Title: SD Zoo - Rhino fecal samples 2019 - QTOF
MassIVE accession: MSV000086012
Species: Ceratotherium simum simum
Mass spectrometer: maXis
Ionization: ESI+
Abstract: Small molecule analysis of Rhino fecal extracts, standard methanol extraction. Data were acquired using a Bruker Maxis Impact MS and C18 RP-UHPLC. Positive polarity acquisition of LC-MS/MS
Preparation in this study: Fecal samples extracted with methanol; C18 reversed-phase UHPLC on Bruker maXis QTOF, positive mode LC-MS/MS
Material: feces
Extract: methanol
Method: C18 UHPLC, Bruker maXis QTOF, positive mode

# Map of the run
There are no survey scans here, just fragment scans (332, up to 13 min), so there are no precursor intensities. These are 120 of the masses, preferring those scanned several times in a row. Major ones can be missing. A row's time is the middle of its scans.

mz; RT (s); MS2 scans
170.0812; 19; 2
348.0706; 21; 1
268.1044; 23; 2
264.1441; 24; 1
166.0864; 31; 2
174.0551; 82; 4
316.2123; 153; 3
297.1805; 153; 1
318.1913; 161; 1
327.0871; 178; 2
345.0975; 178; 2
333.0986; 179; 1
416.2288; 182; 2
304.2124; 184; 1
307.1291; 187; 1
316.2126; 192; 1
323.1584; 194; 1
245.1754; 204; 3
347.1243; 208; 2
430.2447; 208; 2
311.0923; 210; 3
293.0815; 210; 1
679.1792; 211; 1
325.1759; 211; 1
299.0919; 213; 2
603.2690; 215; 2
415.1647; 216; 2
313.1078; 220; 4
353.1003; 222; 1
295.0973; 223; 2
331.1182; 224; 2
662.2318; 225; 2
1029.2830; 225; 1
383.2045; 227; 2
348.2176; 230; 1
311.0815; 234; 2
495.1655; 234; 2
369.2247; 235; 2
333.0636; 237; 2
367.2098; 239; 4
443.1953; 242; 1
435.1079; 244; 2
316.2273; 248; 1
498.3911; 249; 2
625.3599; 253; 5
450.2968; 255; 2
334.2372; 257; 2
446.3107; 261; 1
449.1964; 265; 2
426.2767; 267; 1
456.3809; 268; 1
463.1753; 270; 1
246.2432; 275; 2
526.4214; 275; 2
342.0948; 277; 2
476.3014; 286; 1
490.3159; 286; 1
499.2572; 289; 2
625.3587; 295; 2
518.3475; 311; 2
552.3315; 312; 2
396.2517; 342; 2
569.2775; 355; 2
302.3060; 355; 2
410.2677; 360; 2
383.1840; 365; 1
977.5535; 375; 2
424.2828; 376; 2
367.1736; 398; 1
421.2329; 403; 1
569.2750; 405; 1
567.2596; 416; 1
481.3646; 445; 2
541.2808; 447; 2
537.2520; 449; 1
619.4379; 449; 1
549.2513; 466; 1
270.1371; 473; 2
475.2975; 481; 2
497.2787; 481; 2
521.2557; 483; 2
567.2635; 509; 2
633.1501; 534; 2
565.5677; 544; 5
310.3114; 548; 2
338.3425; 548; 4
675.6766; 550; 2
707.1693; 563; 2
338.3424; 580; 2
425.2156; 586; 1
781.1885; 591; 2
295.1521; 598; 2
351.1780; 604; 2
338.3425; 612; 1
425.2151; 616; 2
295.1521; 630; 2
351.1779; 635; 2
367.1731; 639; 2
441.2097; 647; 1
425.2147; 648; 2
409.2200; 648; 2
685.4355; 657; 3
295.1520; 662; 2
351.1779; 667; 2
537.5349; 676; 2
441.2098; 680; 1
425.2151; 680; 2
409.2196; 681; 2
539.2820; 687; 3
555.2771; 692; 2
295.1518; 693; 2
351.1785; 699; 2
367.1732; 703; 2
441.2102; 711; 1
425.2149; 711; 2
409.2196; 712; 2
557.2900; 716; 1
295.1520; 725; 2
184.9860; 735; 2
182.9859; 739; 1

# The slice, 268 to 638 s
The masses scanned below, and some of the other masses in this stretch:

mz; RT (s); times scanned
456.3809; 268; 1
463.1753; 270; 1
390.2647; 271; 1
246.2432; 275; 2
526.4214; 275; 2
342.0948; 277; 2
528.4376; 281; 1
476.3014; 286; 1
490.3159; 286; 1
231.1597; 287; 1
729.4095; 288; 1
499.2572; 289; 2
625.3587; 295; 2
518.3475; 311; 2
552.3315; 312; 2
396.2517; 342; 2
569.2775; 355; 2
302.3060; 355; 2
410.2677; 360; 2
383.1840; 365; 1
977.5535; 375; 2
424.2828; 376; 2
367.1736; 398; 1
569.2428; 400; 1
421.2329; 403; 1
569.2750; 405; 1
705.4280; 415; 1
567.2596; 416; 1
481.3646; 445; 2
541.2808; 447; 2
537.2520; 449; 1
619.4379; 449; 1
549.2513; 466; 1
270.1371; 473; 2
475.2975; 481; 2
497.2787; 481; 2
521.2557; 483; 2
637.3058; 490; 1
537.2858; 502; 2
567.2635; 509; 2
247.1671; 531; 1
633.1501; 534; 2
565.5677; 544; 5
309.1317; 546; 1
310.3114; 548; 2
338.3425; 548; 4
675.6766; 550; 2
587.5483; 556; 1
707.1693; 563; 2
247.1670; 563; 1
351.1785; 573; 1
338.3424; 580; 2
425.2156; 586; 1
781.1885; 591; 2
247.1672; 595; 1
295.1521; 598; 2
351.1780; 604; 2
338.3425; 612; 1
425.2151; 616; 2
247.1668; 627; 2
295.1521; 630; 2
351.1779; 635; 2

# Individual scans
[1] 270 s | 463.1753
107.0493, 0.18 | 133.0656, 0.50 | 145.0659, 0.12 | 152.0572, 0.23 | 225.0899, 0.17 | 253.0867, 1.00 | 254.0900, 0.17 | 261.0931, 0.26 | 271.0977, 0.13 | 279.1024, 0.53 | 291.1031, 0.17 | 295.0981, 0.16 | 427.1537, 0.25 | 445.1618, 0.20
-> Composition C27H27O7+; not identified further. Confidence 0.95.
Peaks: m/z 107.0493 C7H7O+ | m/z 133.0656 C9H9O+ | m/z 145.0659 C10H9O+ | m/z 253.0867 C16H13O3+ | m/z 261.0931 C18H13O2+ | m/z 271.0977 C16H15O4+ | m/z 279.1024 C18H15O3+ | m/z 291.1031 C19H15O3+ | m/z 295.0981 C18H15O4+ | m/z 427.1537 C27H23O5+ loss of 2 H2O

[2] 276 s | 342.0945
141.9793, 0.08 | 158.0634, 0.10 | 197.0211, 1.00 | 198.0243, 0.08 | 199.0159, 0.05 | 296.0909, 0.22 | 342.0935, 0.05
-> Ion C14H20N3O3S2+, likely [M+H]+ of C14H19N3O3S2; structure open. Confidence 0.95. Class: Carboxylic acids and derivatives.
Possible structures for C14H19N3O3S2 [M+H]+ (probability): CCc1nc(C2=NC(C(=O)NC(C(=O)O)C(C)C)CS2)cs1 (in silico) (11%) | none of these (89%)
Peaks: m/z 141.9793 C5H4NS2+ | m/z 158.0634 C7H12NOS+ | m/z 197.0211 C8H9N2S2+ | m/z 296.0909 C13H18N3OS2+ loss of CH2O2 | m/z 342.0935 C14H20N3O3S2+ precursor

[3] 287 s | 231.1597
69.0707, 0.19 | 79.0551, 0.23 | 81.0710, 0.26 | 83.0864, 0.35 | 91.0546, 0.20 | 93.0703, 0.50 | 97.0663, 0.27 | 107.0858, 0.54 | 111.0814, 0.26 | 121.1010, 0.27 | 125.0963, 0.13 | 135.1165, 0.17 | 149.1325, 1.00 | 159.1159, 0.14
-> Ion C12H23O4+, likely [M+H]+ of C12H22O4; structure open. Confidence 0.97. Class: Fatty Acyls.
Peaks: m/z 69.0707 C5H9+ | m/z 79.0551 C6H7+ | m/z 81.0710 C6H9+ | m/z 83.0864 C6H11+ | m/z 91.0546 C7H7+ | m/z 93.0703 C7H9+ | m/z 107.0858 C8H11+ | m/z 111.0814 C7H11O+ | m/z 121.1010 C9H13+ | m/z 125.0963 C8H13O+ | m/z 135.1165 C10H15+ | m/z 149.1325 C11H17+

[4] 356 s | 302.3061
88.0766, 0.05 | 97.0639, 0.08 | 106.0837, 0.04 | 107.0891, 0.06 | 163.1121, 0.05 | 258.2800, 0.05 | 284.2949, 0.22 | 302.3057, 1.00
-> Composition C18H40NO2+; not identified further. Confidence 1.00.
Peaks: m/z 88.0766 C4H10NO+ | m/z 258.2800 C16H36NO+ loss of C2H4O | m/z 284.2949 C18H38NO+ loss of H2O | m/z 302.3057 C18H40NO2+ precursor

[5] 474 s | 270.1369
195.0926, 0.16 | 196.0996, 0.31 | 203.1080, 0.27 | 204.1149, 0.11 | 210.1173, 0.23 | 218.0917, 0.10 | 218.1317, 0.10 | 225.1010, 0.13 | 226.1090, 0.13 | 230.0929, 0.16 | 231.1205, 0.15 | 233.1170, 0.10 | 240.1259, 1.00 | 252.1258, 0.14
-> Losses from the precursor: H2O to 252.1258, CH2O to 240.1259.

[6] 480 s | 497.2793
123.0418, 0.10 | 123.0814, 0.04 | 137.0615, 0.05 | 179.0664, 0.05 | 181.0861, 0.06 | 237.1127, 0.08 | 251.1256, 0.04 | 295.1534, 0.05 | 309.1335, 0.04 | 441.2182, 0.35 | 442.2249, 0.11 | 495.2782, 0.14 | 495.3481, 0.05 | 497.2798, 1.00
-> [M+H]+ of C24H40N4O5S; best candidate, uncertain: Cc1c(C)c(S(=O)(=O)NC(N)=NCCCC(N)C(=O)OC(C)(C)C)c(C)c2c1OC(C)(C)CC2. This scan alone may not settle the call. Confidence 0.53.
Possible structures for C24H40N4O5S [M+H]+ (probability): Cc1c(C)c(S(=O)(=O)NC(N)=NCCCC(N)C(=O)OC(C)(C)C)c(C)c2c1OC(C)(C)CC2 (53%) | none of these (47%)
Peaks: m/z 123.0814 C8H11O+ | m/z 179.0664 C5H11N2O5+ | m/z 181.0861 C10H13O3+ | m/z 251.1256 C12H17N3O3+• | m/z 309.1335 C14H19N3O5+• | m/z 441.2182 C20H33N4O5S+ loss of C4H8 | m/z 442.2249 C20H34N4O5S+•

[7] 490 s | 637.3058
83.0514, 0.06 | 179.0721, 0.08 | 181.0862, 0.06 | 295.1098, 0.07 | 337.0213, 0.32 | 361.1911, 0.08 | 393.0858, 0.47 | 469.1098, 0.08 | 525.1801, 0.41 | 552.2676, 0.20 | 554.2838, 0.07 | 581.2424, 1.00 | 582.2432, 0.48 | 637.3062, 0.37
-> Losses from the precursor: C4H8 to 581.2424. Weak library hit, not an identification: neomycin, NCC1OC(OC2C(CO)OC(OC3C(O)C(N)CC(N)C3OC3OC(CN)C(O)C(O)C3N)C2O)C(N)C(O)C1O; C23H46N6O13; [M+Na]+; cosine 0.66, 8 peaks.

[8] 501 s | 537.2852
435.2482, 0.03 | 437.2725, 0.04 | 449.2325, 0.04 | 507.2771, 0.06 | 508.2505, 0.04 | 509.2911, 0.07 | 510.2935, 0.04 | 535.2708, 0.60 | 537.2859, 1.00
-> Tentative composition C33H37N4O3+. This scan alone may not settle the call.

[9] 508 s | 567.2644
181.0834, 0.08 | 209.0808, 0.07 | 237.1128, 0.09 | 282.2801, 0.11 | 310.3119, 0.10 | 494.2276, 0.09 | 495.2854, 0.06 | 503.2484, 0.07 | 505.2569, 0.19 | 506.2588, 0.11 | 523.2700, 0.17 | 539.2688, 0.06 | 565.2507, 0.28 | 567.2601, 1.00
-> Losses from the precursor: CO to 539.2688, CH2O2 + H2O to 503.2484.

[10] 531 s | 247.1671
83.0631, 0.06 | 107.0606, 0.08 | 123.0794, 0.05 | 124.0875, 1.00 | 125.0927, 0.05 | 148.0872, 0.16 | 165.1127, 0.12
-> Tentative composition C12H19N6+. Confidence 0.74.
Peaks: m/z 107.0606 C6H7N2+ | m/z 124.0875 C6H10N3+ | m/z 148.0872 C8H10N3+ loss of C4H9N3

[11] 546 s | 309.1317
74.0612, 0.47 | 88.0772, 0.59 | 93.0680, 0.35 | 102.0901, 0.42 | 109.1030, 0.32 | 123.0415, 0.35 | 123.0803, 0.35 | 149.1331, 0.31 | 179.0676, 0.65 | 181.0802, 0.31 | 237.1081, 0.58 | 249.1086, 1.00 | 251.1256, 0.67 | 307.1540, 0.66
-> Tentative composition C14H22NaO6+. This scan alone may not settle the call.

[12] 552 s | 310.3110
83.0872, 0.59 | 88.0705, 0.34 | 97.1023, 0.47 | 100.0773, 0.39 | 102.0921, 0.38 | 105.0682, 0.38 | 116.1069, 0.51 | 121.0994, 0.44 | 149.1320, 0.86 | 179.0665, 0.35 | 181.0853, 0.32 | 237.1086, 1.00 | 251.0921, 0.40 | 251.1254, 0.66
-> Tentative composition C20H40NO+. This scan alone may not settle the call. Much of the strong signal is not assigned to this ion.

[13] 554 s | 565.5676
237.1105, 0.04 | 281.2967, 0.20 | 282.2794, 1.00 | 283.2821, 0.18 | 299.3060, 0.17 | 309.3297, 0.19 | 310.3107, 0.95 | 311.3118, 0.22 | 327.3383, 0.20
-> [M+H]+ of C36H72N2O2; probably N-[2-(hexadecanoylamino)ethyl]octadecanamide, CCCCCCCCCCCCCCCCCC(=O)NCCNC(=O)CCCCCCCCCCCCCCC or a near isomer. Confidence 0.72.
Peaks: m/z 281.2967 C18H37N2+ | m/z 282.2794 C18H36NO+ | m/z 299.3060 C18H39N2O+ | m/z 310.3107 C20H40NO+ | m/z 327.3383 C20H43N2O+

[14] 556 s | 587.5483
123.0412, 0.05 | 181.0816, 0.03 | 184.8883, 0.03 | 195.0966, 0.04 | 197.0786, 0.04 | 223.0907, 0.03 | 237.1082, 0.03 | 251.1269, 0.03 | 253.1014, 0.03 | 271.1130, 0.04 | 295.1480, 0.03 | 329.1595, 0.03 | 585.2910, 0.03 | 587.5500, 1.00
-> Tentative composition C36H72N2NaO2+. This ion alone may not settle the call.

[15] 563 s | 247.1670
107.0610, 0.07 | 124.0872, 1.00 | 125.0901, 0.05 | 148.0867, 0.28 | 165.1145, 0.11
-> Tentative composition C12H19N6+. Confidence 0.74.
Peaks: m/z 107.0610 C6H7N2+ | m/z 124.0872 C6H10N3+ | m/z 148.0867 C8H10N3+ loss of C4H9N3 | m/z 165.1145 C8H13N4+ loss of C4H6N2

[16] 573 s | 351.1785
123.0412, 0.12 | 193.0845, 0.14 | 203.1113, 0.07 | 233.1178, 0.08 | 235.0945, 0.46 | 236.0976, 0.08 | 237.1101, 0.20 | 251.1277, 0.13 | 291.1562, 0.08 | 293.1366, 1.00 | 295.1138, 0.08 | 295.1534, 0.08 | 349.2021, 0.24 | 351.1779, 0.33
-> Ion C17H28NaO6+, likely [M+Na]+ of C17H28O6; structure open. Confidence 0.83.
Peaks: m/z 123.0412 C5H8NaO2+ | m/z 193.0845 C9H14NaO3+ | m/z 233.1178 C14H17O3+ | m/z 235.0945 C11H16NaO4+ | m/z 237.1101 C11H18NaO4+ | m/z 251.1277 C14H19O4+ | m/z 291.1562 C15H24NaO4+ loss of C2H4O2 | m/z 293.1366 C14H22NaO5+ loss of C3H6O | m/z 351.1779 C17H28NaO6+ precursor

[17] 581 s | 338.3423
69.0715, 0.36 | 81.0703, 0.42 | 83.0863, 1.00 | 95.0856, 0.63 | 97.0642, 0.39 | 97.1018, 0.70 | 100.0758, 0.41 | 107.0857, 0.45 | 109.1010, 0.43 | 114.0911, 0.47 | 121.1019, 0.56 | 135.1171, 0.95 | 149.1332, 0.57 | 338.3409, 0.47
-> Ion C22H44NO+, likely [M+H]+ of C22H43NO; structure open. Confidence 0.96. Class: Fatty Acyls.
Peaks: m/z 81.0703 C6H9+ | m/z 83.0863 C6H11+ | m/z 95.0856 C7H11+ | m/z 97.0642 C6H9O+ | m/z 97.1018 C7H13+ | m/z 100.0758 C5H10NO+ | m/z 107.0857 C8H11+ | m/z 109.1010 C8H13+ | m/z 114.0911 C6H12NO+ | m/z 121.1019 C9H13+ | m/z 135.1171 C10H15+ | m/z 149.1332 C11H17+ | m/z 338.3409 C22H44NO+ precursor

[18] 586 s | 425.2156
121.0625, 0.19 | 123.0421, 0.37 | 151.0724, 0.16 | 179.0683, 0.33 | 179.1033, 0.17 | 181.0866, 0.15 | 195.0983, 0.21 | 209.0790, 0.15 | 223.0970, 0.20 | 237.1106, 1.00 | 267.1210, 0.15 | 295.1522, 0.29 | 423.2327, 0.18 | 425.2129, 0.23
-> Ion C20H34NaO8+, likely [M+Na]+ of C20H34O8; structure open. Confidence 0.89.
Peaks: m/z 121.0625 C6H10NaO+ | m/z 123.0421 C5H8NaO2+ | m/z 151.0724 C7H12NaO2+ | m/z 179.0683 C8H12NaO3+ | m/z 181.0866 C10H13O3+ | m/z 209.0790 C9H14NaO4+ | m/z 223.0970 C12H15O4+ | m/z 237.1106 C11H18NaO4+ | m/z 267.1210 C12H20NaO5+ | m/z 295.1522 C14H24NaO5+ | m/z 425.2129 C20H34NaO8+ precursor

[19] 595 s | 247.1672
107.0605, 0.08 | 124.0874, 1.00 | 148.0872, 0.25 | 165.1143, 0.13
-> Tentative composition C12H19N6+. Confidence 0.74.
Peaks: m/z 107.0605 C6H7N2+ | m/z 124.0874 C6H10N3+ | m/z 148.0872 C8H10N3+ loss of C4H9N3 | m/z 165.1143 C8H13N4+ loss of C4H6N2

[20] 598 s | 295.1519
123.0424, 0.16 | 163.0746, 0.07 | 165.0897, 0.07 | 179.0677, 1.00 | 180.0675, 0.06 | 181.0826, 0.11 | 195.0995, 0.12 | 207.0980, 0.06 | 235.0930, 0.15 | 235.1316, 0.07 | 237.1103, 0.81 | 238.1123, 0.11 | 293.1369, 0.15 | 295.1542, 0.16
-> Tentative composition C14H24NaO5+. Confidence 0.80.
Possible structures for C14H24O5 [M+Na]+ (probability): 1,2-bis[(4S)-2,2-dimethyl-1,3-dioxolan-4-yl]but-3-en-2-ol, C=CC(O)(CC1COC(C)(C)O1)C1COC(C)(C)O1 (16%) | none of these (84%)
Peaks: m/z 123.0424 C5H8NaO2+ | m/z 165.0897 C8H14NaO2+ | m/z 179.0677 C8H12NaO3+ | m/z 195.0995 C9H16NaO3+ | m/z 235.1316 C12H20NaO3+ loss of C2H4O2 | m/z 237.1103 C11H18NaO4+ loss of C3H6O | m/z 295.1542 C14H24NaO5+ precursor

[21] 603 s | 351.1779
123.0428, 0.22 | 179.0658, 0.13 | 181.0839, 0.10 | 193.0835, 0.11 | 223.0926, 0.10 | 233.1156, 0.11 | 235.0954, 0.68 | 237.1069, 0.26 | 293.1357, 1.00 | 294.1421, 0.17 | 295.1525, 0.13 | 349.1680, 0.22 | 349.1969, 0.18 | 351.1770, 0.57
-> Ion C17H28NaO6+, likely [M+Na]+ of C17H28O6; structure open. Confidence 0.83.
Peaks: m/z 123.0428 C5H8NaO2+ | m/z 181.0839 C8H14NaO3+ | m/z 193.0835 C9H14NaO3+ | m/z 233.1156 C12H18NaO3+ | m/z 235.0954 C11H16NaO4+ | m/z 293.1357 C14H22NaO5+ loss of C3H6O | m/z 295.1525 C14H24NaO5+ loss of C3H4O | m/z 351.1770 C17H28NaO6+ precursor

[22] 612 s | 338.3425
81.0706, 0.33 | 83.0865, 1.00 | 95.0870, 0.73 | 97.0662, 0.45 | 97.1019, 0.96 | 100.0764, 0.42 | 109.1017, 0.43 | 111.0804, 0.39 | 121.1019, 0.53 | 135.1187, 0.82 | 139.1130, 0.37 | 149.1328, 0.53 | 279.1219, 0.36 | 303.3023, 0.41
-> Ion C22H44NO+, likely [M+H]+ of C22H43NO; structure open. Confidence 0.95. Class: Fatty Acyls.
Peaks: m/z 81.0706 C6H9+ | m/z 83.0865 C6H11+ | m/z 97.1019 C7H13+ | m/z 100.0764 C5H10NO+ | m/z 109.1017 C8H13+ | m/z 111.0804 C7H11O+ | m/z 121.1019 C9H13+ | m/z 139.1130 C9H15O+ | m/z 149.1328 C11H17+

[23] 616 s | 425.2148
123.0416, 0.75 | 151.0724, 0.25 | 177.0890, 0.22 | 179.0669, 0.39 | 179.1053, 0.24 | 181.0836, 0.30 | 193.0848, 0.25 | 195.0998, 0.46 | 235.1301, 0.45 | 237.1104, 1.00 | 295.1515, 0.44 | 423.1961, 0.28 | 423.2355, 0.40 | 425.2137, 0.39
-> Ion C20H34NaO8+, likely [M+Na]+ of C20H34O8; structure open. Confidence 0.89.
Peaks: m/z 123.0416 C5H8NaO2+ | m/z 151.0724 C7H12NaO2+ | m/z 177.0890 C9H14NaO2+ | m/z 179.1053 C9H16NaO2+ | m/z 181.0836 C8H14NaO3+ | m/z 193.0848 C9H14NaO3+ | m/z 195.0998 C9H16NaO3+ | m/z 235.1301 C12H20NaO3+ | m/z 237.1104 C11H18NaO4+ | m/z 295.1515 C14H24NaO5+ | m/z 425.2137 C20H34NaO8+ precursor

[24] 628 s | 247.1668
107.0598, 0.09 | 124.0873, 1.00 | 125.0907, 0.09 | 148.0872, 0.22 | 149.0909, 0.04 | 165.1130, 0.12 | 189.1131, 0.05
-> Tentative composition C12H19N6+. Confidence 0.74.
Peaks: m/z 107.0598 C6H7N2+ | m/z 124.0873 C6H10N3+ | m/z 148.0872 C8H10N3+ loss of C4H9N3 | m/z 165.1130 C8H13N4+ loss of C4H6N2 | m/z 189.1131 C10H13N4+ loss of C2H6N2

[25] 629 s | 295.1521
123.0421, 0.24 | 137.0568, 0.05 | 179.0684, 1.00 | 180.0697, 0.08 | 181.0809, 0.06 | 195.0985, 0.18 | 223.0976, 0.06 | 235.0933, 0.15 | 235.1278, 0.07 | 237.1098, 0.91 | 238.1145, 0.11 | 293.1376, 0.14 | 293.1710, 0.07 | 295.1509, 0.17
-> Tentative composition C14H24NaO5+. Confidence 0.80.
Possible structures for C14H24O5 [M+Na]+ (probability): 1,2-bis[(4S)-2,2-dimethyl-1,3-dioxolan-4-yl]but-3-en-2-ol, C=CC(O)(CC1COC(C)(C)O1)C1COC(C)(C)O1 (16%) | none of these (84%)
Peaks: m/z 123.0421 C5H8NaO2+ | m/z 137.0568 C6H10NaO2+ | m/z 179.0684 C8H12NaO3+ | m/z 195.0985 C9H16NaO3+ | m/z 235.0933 C11H16NaO4+ loss of C3H8O | m/z 237.1098 C11H18NaO4+ loss of C3H6O | m/z 295.1509 C14H24NaO5+ precursor

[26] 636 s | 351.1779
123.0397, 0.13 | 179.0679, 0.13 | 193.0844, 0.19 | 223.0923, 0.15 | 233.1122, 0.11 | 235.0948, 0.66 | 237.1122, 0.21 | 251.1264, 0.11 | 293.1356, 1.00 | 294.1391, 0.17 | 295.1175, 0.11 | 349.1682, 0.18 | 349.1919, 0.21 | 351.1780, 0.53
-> Ion C17H28NaO6+, likely [M+Na]+ of C17H28O6; structure open. Confidence 0.83.
Peaks: m/z 179.0679 C8H12NaO3+ | m/z 193.0844 C9H14NaO3+ | m/z 235.0948 C11H16NaO4+ | m/z 237.1122 C13H17O4+ | m/z 251.1264 C12H20NaO4+ | m/z 293.1356 C14H22NaO5+ loss of C3H6O | m/z 295.1175 C13H20NaO6+ loss of C4H8 | m/z 351.1780 C17H28NaO6+ precursor

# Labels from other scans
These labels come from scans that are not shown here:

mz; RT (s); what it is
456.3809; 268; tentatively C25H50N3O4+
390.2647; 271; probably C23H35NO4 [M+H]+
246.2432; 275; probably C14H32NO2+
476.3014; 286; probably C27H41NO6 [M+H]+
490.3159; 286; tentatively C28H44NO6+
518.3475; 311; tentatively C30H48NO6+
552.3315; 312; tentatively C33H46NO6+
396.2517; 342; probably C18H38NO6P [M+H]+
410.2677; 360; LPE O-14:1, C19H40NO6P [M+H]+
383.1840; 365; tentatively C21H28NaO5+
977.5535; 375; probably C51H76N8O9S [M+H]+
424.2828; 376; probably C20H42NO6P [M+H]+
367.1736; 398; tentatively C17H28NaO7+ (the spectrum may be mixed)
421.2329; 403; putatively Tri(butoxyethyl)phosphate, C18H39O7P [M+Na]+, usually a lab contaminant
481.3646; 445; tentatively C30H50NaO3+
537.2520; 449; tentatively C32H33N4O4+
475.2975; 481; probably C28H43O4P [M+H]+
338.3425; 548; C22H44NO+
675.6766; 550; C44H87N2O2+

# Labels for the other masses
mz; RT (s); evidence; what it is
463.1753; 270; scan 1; C27H27O7+
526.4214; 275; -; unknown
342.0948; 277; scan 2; probably C14H19N3O3S2 [M+H]+
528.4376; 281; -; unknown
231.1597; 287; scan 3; probably C12H22O4 [M+H]+
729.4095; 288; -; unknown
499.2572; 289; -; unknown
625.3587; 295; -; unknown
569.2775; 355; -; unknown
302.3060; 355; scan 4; C18H40NO2+
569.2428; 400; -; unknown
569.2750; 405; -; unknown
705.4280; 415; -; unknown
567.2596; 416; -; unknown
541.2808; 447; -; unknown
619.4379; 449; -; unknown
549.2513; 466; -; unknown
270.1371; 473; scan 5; unknown
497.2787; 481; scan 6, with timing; tentatively Cc1c(C)c(S(=O)(=O)NC(N)=NCCCC(N)C(=O)OC(C)(C)C)c(C)c2c1OC(C)(C)CC2, C24H40N4O5S [M+H]+, though it may just be [M+Na]+ of the molecule that gives 475.2975 (C28H43O4P)
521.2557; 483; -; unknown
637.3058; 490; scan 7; unknown
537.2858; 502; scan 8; tentatively C33H37N4O3+
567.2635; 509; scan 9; unknown
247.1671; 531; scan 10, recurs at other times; tentatively C12H19N6+ (perhaps background, or a peak's tail)
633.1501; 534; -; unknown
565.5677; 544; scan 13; likely N-[2-(hexadecanoylamino)ethyl]octadecanamide or an isomer, C36H72N2O2 [M+H]+, usually a lab contaminant
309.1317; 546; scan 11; tentatively C14H22NaO6+
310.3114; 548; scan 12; tentatively C20H40NO+ (the spectrum may be mixed)
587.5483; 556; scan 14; tentatively C36H72N2NaO2+
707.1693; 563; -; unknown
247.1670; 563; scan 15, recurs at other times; tentatively C12H19N6+ (perhaps background, or a peak's tail)
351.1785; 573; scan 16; probably C17H28O6 [M+Na]+
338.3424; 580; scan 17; probably C22H43NO [M+H]+
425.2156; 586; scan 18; probably C20H34O8 [M+Na]+
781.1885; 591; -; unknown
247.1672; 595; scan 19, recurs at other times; tentatively C12H19N6+ (perhaps background, or a peak's tail)
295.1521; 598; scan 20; tentatively C14H24NaO5+
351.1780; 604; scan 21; probably C17H28O6 [M+Na]+
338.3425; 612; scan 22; probably C22H43NO [M+H]+
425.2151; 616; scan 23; probably C20H34O8 [M+Na]+
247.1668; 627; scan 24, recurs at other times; tentatively C12H19N6+ (perhaps background, or a peak's tail)
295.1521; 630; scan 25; tentatively C14H24NaO5+
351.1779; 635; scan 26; probably C17H28O6 [M+Na]+